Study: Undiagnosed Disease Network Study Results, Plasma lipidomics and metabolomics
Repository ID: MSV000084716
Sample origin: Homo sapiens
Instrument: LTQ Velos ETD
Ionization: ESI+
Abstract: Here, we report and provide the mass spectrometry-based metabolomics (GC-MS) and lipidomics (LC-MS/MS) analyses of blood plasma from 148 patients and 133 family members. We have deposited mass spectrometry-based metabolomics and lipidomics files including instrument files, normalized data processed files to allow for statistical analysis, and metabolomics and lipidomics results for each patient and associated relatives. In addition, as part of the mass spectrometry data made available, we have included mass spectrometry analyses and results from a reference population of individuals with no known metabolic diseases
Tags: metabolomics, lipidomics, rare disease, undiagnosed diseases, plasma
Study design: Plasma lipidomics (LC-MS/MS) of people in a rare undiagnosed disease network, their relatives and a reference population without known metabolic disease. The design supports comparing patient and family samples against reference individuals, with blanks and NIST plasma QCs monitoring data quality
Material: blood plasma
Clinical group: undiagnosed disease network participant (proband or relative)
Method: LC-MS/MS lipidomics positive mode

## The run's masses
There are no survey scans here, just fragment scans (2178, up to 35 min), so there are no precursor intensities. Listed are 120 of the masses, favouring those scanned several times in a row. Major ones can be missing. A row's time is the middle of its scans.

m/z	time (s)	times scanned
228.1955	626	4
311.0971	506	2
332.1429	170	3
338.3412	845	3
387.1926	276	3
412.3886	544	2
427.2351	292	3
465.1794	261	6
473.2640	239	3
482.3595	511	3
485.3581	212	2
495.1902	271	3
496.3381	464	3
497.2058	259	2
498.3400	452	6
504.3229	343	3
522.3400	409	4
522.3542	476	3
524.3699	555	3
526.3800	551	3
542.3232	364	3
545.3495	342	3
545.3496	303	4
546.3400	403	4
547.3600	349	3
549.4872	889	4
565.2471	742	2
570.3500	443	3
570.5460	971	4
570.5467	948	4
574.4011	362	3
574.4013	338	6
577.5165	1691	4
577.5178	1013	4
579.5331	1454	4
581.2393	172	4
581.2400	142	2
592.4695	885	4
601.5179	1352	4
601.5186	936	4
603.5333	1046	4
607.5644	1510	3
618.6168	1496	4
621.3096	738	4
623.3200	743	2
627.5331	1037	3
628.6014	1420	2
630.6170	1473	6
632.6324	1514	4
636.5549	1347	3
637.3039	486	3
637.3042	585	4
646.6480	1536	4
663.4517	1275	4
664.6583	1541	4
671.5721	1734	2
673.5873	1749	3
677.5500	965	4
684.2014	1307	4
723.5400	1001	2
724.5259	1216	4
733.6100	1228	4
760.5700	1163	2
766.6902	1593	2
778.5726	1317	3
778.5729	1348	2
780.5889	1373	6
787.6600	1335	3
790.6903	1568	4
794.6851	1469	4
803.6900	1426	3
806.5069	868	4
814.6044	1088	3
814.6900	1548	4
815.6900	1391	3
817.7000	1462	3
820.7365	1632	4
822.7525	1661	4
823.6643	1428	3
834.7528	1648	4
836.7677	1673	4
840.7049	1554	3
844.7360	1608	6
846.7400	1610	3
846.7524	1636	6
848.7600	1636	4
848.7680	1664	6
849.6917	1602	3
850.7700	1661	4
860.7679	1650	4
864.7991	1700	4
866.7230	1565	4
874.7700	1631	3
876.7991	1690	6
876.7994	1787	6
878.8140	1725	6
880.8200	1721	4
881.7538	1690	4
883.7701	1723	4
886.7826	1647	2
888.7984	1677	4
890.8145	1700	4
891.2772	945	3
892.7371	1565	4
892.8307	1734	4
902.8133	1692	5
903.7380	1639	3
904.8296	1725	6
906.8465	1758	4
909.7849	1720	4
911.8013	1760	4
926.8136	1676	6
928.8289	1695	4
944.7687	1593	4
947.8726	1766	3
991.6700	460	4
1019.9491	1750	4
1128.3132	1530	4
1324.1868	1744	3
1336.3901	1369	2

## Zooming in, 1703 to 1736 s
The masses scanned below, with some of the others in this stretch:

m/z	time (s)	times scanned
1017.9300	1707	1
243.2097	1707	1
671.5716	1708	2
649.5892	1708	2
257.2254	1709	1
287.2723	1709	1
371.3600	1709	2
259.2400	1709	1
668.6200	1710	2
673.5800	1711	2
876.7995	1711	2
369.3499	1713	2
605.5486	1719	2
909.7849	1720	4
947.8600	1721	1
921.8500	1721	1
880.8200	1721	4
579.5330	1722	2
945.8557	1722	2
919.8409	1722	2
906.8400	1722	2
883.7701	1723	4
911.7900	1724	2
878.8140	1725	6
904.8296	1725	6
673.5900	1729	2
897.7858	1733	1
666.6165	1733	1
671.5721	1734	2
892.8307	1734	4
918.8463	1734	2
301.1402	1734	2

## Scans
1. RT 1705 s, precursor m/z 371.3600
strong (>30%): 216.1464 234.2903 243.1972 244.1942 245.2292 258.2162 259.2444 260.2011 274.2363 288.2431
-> No formula scored well. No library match.

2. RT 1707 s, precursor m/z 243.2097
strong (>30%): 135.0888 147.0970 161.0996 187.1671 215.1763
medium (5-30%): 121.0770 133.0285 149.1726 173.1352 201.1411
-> Composition C18H27+; not identified further. This scan alone may not settle the call. Much of the strong signal is not assigned to this ion.

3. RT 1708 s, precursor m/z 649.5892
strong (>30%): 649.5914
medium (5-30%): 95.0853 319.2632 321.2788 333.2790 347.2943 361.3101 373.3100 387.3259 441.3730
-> Tentatively the lipid CE 18:2 (C45H76O2, [M+H]+).
Assigned peaks: 95.0853 = C7H11+; 319.2632 = C21H35O2+; 321.2788 = C21H37O2+; 333.2790 = C22H37O2+; 347.2943 = C23H39O2+; 361.3101 = C24H41O2+; 373.3100 = C25H41O2+; 387.3259 = C26H43O2+; 441.3730 = C30H49O2+; 649.5914 = precursor

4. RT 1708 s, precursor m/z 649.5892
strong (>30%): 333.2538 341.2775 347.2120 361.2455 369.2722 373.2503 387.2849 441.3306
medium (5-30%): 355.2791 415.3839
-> Tentative composition C45H77O2+. This scan alone may not settle the call. Much of the strong signal is not assigned to this ion.

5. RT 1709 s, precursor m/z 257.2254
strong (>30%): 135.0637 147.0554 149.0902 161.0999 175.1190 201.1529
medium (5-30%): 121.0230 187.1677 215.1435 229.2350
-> Composition C19H29+; not identified further. This scan alone may not settle the call. Much of the strong signal is not assigned to this ion.

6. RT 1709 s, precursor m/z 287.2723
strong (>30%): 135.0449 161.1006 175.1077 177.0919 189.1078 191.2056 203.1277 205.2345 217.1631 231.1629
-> Composition C21H35+; not identified further. This scan alone may not settle the call. Much of the strong signal is not assigned to this ion.

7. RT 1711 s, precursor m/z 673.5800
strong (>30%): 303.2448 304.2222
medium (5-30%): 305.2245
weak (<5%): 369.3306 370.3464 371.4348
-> Tentative composition C45H76NaO2+. The selected precursor is its M+2 isotope peak.

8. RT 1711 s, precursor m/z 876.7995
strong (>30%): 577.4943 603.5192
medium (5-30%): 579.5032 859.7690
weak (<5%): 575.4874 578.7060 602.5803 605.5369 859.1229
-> Tentative composition C55H106NO6+. Much of the strong signal is not assigned to this ion.

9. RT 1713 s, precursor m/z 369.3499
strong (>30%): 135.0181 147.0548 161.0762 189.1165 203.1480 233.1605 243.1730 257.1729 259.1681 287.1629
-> Composition C27H45+; not identified further. This scan alone may not settle the call. Much of the strong signal is not assigned to this ion.

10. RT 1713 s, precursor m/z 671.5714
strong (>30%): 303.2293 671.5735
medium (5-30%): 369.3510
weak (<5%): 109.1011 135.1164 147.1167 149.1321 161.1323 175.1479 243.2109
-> Appears at about the same time as scan 3, and together they fit one molecule, C45H76O2, as [M+H]+ there and [M+Na]+ here. Tentatively the lipid CE 18:2 (C45H76O2, [M+Na]+).
Assigned peaks: 147.1167 = C11H15+; 161.1323 = C12H17+; 303.2293 = C18H32NaO2+; 369.3510 = C27H45+; 671.5735 = precursor

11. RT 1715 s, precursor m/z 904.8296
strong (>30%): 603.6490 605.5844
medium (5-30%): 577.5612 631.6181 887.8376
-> Tentative composition C57H110NO6+.
Assigned peaks: 605.5844 = C40H77O3+

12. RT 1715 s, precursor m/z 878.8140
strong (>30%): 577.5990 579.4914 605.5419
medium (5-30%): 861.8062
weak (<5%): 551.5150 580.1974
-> Tentative composition C55H108NO6+.

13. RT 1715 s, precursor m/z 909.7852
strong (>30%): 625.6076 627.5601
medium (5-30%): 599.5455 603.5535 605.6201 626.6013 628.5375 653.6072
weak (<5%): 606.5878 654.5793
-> Composition C57H106NaO6+; not identified further. This scan alone may not settle the call.

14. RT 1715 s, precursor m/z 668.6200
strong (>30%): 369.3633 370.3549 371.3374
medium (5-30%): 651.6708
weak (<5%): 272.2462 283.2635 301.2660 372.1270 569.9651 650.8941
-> Tentative composition C41H82NO5+. This scan alone may not settle the call.

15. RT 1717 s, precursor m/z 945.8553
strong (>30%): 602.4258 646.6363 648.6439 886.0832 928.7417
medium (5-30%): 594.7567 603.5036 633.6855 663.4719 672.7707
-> Tentative composition C59H113N2O6+. This ion alone may not settle the call.

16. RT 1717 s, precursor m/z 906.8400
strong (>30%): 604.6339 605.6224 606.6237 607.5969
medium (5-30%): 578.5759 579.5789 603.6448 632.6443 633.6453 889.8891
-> Tentative composition C57H110NO6+. The selected precursor is its M+2 isotope peak.

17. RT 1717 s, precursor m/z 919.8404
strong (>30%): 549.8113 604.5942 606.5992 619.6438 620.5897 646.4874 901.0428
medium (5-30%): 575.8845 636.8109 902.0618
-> Tentative composition C57H111N2O6+. This ion alone may not settle the call.

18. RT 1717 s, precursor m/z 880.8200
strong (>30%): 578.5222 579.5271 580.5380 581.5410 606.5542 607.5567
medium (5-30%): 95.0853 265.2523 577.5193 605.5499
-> Composition C55H108NO6+; not identified further. The selected precursor is its M+2 isotope peak.

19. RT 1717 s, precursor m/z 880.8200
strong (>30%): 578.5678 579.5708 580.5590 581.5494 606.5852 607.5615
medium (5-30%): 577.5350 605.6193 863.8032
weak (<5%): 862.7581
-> Tentative composition C55H108NO6+. The selected precursor is its M+2 isotope peak.

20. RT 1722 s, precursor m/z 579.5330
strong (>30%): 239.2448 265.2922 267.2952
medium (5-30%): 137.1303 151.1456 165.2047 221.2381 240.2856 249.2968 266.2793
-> Composition C37H71O4+; not identified further. This scan alone may not settle the call.

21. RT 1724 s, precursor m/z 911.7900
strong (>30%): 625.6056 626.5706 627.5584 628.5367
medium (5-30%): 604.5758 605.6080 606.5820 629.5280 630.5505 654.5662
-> Tentative composition C57H106NaO6+. The selected precursor is its M+2 isotope peak.

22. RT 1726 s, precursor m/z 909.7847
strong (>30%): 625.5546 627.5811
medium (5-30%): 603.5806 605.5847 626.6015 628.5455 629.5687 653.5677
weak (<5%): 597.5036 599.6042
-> Composition C57H106NaO6+; not identified further. This scan alone may not settle the call.

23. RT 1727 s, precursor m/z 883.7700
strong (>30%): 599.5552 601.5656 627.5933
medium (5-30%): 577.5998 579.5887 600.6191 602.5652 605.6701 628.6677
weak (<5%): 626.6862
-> Composition C55H104NaO6+; not identified further. This scan alone may not settle the call.

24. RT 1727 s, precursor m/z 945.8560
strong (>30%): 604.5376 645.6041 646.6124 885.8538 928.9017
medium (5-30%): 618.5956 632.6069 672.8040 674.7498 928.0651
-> Tentative composition C59H113N2O6+. This ion alone may not settle the call.

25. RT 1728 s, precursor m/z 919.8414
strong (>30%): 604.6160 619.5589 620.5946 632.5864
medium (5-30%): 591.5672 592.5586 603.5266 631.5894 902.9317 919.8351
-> Tentative composition C57H111N2O6+. This ion alone may not settle the call.

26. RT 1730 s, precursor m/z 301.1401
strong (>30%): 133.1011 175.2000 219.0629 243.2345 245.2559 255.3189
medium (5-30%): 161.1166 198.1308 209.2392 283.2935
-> Tentative composition C16H22NaO4+. This scan alone may not settle the call. Much of the strong signal is not assigned to this ion.

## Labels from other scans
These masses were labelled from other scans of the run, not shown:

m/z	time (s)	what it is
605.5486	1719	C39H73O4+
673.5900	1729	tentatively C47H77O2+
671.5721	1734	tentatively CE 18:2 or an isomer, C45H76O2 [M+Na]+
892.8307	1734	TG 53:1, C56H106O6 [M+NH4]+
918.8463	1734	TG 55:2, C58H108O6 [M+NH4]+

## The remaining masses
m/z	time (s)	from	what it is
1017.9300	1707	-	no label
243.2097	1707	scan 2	probably C18H27+ (the spectrum may be mixed)
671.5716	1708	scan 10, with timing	probably [M+Na]+ of the molecule that gives 649.5892 (tentatively CE 18:2)
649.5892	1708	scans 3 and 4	tentatively CE 18:2, C45H76O2 [M+H]+
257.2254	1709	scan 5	probably C19H29+ (the spectrum may be mixed)
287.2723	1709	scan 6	probably C21H35+ (the spectrum may be mixed)
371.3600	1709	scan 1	no label
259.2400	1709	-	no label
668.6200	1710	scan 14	tentatively C41H82NO5+
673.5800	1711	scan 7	perhaps an isotope peak of C45H76NaO2+
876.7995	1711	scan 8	tentatively C55H106NO6+ (the spectrum may be mixed)
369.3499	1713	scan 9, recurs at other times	probably C27H45+ (the spectrum may be mixed) (perhaps background, or a peak's tail)
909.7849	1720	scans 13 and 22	probably C57H106NaO6+
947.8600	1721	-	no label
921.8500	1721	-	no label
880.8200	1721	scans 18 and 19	perhaps an isotope peak of C55H108NO6+
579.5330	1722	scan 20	probably C37H71O4+
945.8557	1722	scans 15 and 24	tentatively C59H113N2O6+
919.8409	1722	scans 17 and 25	tentatively C57H111N2O6+
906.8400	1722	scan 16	perhaps an isotope peak of C57H110NO6+
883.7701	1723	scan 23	probably C55H104NaO6+
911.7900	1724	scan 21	perhaps an isotope peak of C57H106NaO6+
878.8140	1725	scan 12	tentatively C55H108NO6+
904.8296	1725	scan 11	tentatively C57H110NO6+
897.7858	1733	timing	probably [M+Na]+ of the molecule that gives 892.8307 (TG 53:1)
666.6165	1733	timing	probably [M+NH4]+ of the molecule that gives 671.5721 (tentatively CE 18:2 or an isomer)
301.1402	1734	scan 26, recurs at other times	tentatively C16H22NaO4+ (the spectrum may be mixed) (perhaps background, or a peak's tail)

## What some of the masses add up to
- At 1708 s, 2 masses probably come from one molecule, tentatively CE 18:2 (C45H76O2): 649.5892 [M+H]+ and 671.5716 [M+Na]+.
- At 1734 s, 2 masses probably come from one molecule, tentatively CE 18:2 or an isomer (C45H76O2): 671.5721 [M+Na]+ and 666.6165 [M+NH4]+.
- At 1734 s, 2 masses probably come from one molecule, TG 53:1 (C56H106O6): 892.8307 [M+NH4]+ and 897.7858 [M+Na]+.